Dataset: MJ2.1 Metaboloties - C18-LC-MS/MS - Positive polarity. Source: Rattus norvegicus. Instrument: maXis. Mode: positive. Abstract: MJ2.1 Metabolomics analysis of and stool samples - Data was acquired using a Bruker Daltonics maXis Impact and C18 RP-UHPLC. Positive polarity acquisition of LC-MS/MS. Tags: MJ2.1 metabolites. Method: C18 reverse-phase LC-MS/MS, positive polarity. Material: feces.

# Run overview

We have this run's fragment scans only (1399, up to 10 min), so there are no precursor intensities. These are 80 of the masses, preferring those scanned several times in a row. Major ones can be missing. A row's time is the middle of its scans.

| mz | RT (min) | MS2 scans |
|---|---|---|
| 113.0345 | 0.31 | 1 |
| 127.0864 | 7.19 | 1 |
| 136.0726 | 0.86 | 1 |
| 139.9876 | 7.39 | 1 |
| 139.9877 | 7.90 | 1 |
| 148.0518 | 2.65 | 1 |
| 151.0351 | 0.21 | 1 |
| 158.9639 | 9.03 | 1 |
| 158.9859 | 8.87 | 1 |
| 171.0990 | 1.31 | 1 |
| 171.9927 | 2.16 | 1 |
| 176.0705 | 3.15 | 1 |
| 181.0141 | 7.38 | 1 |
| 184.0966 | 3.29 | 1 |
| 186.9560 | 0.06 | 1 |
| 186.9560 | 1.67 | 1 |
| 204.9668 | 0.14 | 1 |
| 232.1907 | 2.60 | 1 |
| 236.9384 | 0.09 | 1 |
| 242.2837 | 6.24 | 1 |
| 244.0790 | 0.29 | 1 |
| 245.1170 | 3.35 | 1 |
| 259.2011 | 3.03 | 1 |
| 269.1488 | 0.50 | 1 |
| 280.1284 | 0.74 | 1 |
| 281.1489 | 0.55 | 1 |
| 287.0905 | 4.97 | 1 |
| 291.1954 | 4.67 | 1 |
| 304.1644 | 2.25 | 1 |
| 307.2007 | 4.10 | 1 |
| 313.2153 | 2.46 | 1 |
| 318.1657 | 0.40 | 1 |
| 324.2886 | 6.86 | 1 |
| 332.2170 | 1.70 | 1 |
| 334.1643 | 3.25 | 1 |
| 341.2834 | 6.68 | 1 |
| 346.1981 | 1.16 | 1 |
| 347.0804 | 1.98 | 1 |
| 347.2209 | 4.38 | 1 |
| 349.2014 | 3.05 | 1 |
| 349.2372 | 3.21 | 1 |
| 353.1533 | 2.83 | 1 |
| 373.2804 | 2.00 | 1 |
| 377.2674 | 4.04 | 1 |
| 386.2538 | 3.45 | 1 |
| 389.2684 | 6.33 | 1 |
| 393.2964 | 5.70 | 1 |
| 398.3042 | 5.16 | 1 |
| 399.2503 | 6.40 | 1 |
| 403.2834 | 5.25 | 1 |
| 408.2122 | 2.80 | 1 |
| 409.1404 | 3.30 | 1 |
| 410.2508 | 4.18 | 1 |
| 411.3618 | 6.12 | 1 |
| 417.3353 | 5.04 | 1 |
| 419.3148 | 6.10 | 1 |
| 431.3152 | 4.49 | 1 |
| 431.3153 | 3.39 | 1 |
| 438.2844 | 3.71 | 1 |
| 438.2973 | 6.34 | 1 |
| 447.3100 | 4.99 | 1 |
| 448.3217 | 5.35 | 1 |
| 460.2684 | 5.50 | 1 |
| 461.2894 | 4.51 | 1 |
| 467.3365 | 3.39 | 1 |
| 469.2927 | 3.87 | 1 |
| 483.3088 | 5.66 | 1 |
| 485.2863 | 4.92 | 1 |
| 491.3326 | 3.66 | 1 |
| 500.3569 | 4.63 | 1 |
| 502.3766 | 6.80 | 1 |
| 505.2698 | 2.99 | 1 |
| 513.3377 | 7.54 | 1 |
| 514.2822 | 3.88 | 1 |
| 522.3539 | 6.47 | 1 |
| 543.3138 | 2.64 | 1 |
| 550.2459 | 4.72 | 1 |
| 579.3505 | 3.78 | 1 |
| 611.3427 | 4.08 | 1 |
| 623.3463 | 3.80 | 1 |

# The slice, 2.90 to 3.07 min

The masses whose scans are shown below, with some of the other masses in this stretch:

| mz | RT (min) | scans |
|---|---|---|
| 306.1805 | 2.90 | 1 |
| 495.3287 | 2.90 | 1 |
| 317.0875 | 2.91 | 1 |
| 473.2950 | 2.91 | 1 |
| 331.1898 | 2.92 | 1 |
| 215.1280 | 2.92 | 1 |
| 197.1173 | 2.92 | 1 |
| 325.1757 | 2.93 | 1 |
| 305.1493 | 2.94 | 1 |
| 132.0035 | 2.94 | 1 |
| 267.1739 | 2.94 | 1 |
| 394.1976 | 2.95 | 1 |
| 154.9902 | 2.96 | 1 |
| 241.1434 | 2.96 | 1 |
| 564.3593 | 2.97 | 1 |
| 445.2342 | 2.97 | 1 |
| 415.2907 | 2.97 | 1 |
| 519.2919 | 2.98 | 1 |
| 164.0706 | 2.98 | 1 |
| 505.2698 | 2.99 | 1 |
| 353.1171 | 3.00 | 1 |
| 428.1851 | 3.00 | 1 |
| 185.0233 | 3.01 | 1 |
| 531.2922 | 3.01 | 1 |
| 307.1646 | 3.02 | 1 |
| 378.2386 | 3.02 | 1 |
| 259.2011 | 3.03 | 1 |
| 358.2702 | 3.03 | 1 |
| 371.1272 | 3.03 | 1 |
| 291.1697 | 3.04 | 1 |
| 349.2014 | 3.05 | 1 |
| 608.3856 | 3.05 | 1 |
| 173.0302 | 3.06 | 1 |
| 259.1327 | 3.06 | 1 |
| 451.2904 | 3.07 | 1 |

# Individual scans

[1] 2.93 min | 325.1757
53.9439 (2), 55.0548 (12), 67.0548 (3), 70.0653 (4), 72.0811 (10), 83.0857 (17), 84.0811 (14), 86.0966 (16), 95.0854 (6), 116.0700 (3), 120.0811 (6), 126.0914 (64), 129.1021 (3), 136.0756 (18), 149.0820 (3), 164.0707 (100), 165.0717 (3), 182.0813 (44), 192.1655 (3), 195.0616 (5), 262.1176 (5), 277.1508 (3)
Tentative composition C16H25N2O5+. This ion alone may not settle the call.
Peak formulas, by exact mass:
  m/z 55.0548 C4H7+
  m/z 70.0653 C4H8N+
  m/z 72.0811 C4H10N+
  m/z 83.0857 C6H11+
  m/z 84.0811 C5H10N+
  m/z 86.0966 C5H12N+
  m/z 95.0854 C7H11+
  m/z 120.0811 C8H10N+
  m/z 126.0914 C7H12NO+ loss of C9H13NO4
  m/z 136.0756 C8H10NO+ loss of C8H15NO4
  m/z 164.0707 C9H10NO2+ loss of C7H15NO3
  m/z 182.0813 C9H12NO3+ loss of C7H13NO2

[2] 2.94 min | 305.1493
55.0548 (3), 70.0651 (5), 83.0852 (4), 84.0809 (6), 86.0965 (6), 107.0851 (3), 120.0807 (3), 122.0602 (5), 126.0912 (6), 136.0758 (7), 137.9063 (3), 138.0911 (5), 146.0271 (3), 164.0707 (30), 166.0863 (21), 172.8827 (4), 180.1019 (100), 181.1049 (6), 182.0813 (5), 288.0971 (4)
Tentative composition C16H21N2O4+.
Peak formulas, by exact mass:
  m/z 70.0651 C4H8N+
  m/z 83.0852 C6H11+
  m/z 84.0809 C5H10N+
  m/z 86.0965 C5H12N+
  m/z 122.0602 C7H8NO+ loss of C9H13NO3
  m/z 126.0912 C7H12NO+ loss of C9H9NO3
  m/z 136.0758 C8H10NO+ loss of C8H11NO3
  m/z 138.0911 C8H12NO+ loss of C8H9NO3
  m/z 164.0707 C9H10NO2+ loss of C7H11NO2
  m/z 166.0863 C9H12NO2+ loss of C7H9NO2
  m/z 180.1019 C10H14NO2+ loss of C6H7NO2
  m/z 182.0813 C9H12NO3+ loss of C7H9NO

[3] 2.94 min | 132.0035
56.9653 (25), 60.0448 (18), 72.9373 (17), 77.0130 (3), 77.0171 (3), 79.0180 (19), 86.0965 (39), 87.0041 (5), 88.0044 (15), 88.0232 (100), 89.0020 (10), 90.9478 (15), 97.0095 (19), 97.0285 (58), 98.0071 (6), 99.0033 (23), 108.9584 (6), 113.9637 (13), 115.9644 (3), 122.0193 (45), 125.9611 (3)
No annotation.

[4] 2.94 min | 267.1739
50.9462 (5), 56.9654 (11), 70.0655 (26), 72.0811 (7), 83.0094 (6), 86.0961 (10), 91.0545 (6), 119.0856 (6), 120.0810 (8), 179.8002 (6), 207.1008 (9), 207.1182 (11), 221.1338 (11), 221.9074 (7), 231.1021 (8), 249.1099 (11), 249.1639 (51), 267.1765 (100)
Losses from the precursor: H2O to 249.1639. Low-mass fragments fit 119.0856 C9H11+, 91.0545 C7H7+, 86.0961 C5H12N+, 72.0811 C4H10N+. Often a marker: 86.0961 (leucine or isoleucine immonium); isomers are possible.

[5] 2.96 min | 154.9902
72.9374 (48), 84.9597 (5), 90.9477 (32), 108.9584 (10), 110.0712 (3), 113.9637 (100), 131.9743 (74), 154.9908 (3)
Likely inorganic or metal-containing ion.

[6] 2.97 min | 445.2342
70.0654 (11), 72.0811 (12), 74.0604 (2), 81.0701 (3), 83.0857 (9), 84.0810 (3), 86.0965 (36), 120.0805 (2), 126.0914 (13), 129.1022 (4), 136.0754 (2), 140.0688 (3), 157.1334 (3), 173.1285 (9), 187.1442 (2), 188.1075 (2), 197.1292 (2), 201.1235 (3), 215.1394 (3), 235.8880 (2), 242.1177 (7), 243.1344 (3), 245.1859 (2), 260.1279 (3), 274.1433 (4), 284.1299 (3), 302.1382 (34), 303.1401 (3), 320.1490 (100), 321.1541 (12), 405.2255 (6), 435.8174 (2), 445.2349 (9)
Low-mass fragments fit 173.1285 C8H17N2O2+, 126.0914 C7H12NO+, 86.0965 C5H12N+, 83.0857 C6H11+, 72.0811 C4H10N+, 70.0654 C4H8N+. Often a marker: 86.0965 (leucine or isoleucine immonium); isomers are possible. Candidate ion formulas, none certain: C24H33N2O6+, score 0.09.

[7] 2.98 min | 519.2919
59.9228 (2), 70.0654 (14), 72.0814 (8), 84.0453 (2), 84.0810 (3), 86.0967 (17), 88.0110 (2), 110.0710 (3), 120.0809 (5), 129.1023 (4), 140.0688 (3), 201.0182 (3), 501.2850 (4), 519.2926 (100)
Low-mass fragments fit 129.1023 C6H13N2O+, 120.0809 C8H10N+, 110.0710 C5H8N3+, 86.0967 C5H12N+, 84.0810 C5H10N+, 72.0814 C4H10N+, 70.0654 C4H8N+. Often a marker: 120.0809 (phenylalanine immonium), 110.0710 (histidine immonium), 86.0967 (leucine or isoleucine immonium); isomers are possible. Candidate ion formulas, none certain: C25H39N6O6+, score 0.17.

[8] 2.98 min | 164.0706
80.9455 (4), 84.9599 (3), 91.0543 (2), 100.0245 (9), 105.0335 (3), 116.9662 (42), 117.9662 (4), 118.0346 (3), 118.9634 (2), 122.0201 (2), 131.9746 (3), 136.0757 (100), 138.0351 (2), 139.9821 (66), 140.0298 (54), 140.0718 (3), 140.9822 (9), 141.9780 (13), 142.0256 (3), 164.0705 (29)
The ion is C9H10NO2+. This ion alone may not settle the call. Some main peaks are unassigned, so the spectrum may be mixed.

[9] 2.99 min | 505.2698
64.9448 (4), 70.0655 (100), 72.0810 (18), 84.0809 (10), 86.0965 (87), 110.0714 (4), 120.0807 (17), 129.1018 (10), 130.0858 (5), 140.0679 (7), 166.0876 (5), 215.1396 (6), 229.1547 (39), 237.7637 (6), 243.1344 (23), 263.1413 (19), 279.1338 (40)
Low-mass fragments fit 120.0807 C8H10N+, 86.0965 C5H12N+, 84.0809 C5H10N+, 72.0810 C4H10N+, 70.0655 C4H8N+. Often a marker: 120.0807 (phenylalanine immonium), 86.0965 (leucine or isoleucine immonium), 70.0655 (proline immonium); isomers are possible.

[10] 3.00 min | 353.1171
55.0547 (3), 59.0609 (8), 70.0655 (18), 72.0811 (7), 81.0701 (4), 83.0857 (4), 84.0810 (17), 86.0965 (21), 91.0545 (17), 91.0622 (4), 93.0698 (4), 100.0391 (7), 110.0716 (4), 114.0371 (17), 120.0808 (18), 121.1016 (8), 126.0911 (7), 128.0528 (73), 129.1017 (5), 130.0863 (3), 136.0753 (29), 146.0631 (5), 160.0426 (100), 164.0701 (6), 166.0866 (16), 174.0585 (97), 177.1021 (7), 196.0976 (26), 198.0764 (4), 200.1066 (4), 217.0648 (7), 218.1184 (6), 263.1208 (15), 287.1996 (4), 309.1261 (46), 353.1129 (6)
Tentatively Benzylpenicilloic acid, CC1(C)SC(C(NC(=O)Cc2ccccc2)C(=O)O)NC1C(=O)O (C16H20N2O5S, [M+H]+). A better scan would help confirm this.
Possible structures for C16H20N2O5S [M+H]+ (probability):
  Benzylpenicilloic acid, CC1(C)SC(C(NC(=O)Cc2ccccc2)C(=O)O)NC1C(=O)O: 56%
  CC1(C)C(C(=O)O)N2C(=O)C(NC(=O)Cc3ccccc3)C2[SH]1O: 6%
  something else: 38%
Peak formulas, by exact mass:
  m/z 59.0609 C2H7N2+
  m/z 70.0655 C4H8N+
  m/z 72.0811 C4H10N+
  m/z 81.0701 C6H9+
  m/z 84.0810 C5H10N+
  m/z 86.0965 C5H12N+
  m/z 91.0545 C7H7+
  m/z 100.0391 C4H6NO2+
  m/z 114.0371 C5H8NS+
  m/z 120.0808 C8H10N+
  m/z 121.1016 C9H13+
  m/z 126.0911 C7H12NO+
  m/z 128.0528 C6H10NS+
  m/z 129.1017 C6H13N2O+
  m/z 136.0753 C8H10NO+
  m/z 146.0631 C6H12NOS+
  m/z 160.0426 C6H10NO2S+ loss of C10H11NO3
  m/z 164.0701 C9H10NO2+ loss of C7H11NO3S
  m/z 166.0866 C9H12NO2+ loss of C7H9NO3S
  m/z 174.0585 C7H12NO2S+ loss of C9H9NO3
  m/z 177.1021 C10H13N2O+ loss of C6H8O4S
  m/z 196.0976 C10H14NO3+ loss of C6H7NO2S
  m/z 217.0648 C8H13N2O3S+ loss of C8H8O2
  m/z 218.1184 C13H16NO2+ loss of C3H5NO3S
  m/z 263.1208 C14H19N2OS+ loss of C2H2O4
  m/z 309.1261 C15H21N2O3S+ loss of CO2
  m/z 353.1129 C16H21N2O5S+ precursor

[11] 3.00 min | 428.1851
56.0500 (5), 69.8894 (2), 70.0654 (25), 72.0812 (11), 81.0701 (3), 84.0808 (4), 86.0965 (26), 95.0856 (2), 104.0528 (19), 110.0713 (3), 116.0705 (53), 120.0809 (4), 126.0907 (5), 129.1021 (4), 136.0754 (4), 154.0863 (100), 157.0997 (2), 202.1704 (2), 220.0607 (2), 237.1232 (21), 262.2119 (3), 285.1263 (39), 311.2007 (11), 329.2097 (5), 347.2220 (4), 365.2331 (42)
Low-mass fragments fit 154.0863 C8H12NO2+, 116.0705 C5H10NO2+, 86.0965 C5H12N+, 72.0812 C4H10N+, 70.0654 C4H8N+, 56.0500 C3H6N+. Often a marker: 86.0965 (leucine or isoleucine immonium), 70.0654 (proline immonium); isomers are possible.

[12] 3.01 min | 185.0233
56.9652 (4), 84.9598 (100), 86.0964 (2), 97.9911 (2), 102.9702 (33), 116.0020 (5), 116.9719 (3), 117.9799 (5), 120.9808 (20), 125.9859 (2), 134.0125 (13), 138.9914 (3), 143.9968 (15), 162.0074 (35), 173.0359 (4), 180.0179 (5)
Likely calcium adduct ion: CaC5H9N2O3+.

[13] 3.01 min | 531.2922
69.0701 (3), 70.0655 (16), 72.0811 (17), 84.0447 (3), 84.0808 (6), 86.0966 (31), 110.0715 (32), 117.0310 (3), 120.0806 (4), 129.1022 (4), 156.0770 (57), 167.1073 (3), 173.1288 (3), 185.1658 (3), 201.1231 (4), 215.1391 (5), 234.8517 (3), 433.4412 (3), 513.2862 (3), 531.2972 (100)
Low-mass fragments fit 167.1073 C10H15O2+, 129.1022 C6H13N2O+, 120.0806 C8H10N+, 86.0966 C5H12N+, 84.0808 C5H10N+, 72.0811 C4H10N+, 70.0655 C4H8N+, 69.0701 C5H9+. Often a marker: 86.0966 (leucine or isoleucine immonium), 70.0655 (proline immonium); isomers are possible. Candidate ion formulas, none certain: C26H39N6O6+, score 0.09.

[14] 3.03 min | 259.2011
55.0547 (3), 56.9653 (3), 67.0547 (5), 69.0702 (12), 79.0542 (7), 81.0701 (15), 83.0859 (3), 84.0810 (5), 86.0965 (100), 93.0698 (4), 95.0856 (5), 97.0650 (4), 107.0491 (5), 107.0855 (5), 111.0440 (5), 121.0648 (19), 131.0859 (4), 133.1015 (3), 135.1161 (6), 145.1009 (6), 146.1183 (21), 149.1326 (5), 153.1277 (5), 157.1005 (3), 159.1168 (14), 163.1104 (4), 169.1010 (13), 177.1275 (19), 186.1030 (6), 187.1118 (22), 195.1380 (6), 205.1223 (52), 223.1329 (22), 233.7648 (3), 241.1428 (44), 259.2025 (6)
Low-mass fragments fit 135.1161 C10H15+, 86.0965 C5H12N+, 84.0810 C5H10N+, 81.0701 C6H9+, 69.0702 C5H9+, 67.0547 C5H7+. Often a marker: 86.0965 (leucine or isoleucine immonium); isomers are possible.

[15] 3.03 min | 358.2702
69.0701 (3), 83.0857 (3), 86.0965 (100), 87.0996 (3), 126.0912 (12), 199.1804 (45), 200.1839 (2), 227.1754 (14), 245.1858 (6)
Ion C18H36N3O4+, likely [M+H]+ of C18H35N3O4; structure open.
Possible structures for C18H35N3O4 [M+H]+ (probability):
  Leu-leu-leu, CC(C)CC(N)C(=O)NC(CC(C)C)C(=O)NC(CC(C)C)C(=O)O: 15%
  Ile-Ile-Ile, CCC(C)C(N)C(=O)NC(C(=O)NC(C(=O)O)C(C)CC)C(C)CC: 4%
  something else: 81%
Peak formulas, by exact mass:
  m/z 86.0965 C5H12N+
  m/z 126.0912 C7H12NO+
  m/z 199.1804 C11H23N2O+ loss of C7H13NO3
  m/z 227.1754 C12H23N2O2+ loss of C6H13NO2
  m/z 245.1858 C12H25N2O3+ loss of C6H11NO

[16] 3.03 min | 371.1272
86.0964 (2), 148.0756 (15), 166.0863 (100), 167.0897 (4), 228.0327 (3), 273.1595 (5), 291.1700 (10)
Tentative composition C16H23N2O6S+. This ion alone may not settle the call.
Peak formulas, by exact mass:
  m/z 148.0756 C9H10NO+
  m/z 166.0863 C9H12NO2+
  m/z 273.1595 C16H21N2O2+ loss of H2O4S
  m/z 291.1700 C16H23N2O3+ loss of SO3

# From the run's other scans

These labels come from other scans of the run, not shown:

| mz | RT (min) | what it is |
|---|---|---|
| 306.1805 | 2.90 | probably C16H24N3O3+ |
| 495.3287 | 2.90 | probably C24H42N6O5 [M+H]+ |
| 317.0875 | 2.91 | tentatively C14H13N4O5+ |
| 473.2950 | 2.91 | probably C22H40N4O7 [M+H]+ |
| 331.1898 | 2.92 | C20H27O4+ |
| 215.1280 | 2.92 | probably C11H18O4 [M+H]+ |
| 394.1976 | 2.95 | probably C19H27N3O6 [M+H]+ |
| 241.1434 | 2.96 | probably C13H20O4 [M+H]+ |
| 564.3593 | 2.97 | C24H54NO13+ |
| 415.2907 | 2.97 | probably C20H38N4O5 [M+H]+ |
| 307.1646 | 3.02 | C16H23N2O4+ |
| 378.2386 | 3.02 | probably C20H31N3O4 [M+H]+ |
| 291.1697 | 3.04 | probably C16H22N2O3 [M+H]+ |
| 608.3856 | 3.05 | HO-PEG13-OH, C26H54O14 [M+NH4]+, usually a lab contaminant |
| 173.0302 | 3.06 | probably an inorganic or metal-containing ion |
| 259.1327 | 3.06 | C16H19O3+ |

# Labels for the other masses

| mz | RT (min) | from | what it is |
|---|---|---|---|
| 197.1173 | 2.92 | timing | probably [M+H-H2O]+ of the molecule that gives 215.1280 (C11H18O4) |
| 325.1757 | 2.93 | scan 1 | tentatively C16H25N2O5+ |
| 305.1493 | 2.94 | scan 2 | tentatively C16H21N2O4+ |
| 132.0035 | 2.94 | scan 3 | not assigned |
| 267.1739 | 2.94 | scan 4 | not assigned |
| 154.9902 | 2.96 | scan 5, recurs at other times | probably an inorganic or metal-containing ion (perhaps background, or a peak's tail) |
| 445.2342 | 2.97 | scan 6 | not assigned |
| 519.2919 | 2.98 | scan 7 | not assigned |
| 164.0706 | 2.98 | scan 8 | probably C9H10NO2+ (the spectrum may be mixed) |
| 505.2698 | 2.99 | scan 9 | not assigned |
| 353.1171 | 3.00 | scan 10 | tentatively Benzylpenicilloic acid, C16H20N2O5S [M+H]+ |
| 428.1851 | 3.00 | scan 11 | not assigned |
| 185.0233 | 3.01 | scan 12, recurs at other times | probably a calcium adduct ion (perhaps background, or a peak's tail) |
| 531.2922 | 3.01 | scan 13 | not assigned |
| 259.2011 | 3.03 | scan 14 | not assigned |
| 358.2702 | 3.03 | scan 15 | probably C18H35N3O4 [M+H]+ |
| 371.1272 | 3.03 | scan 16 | tentatively C16H23N2O6S+ |
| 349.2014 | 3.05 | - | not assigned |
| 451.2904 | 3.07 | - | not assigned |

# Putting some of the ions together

- At 2.92 min, 2 masses probably come from one molecule, C11H18O4: 215.1280 [M+H]+ and 197.1173 [M+H-H2O]+.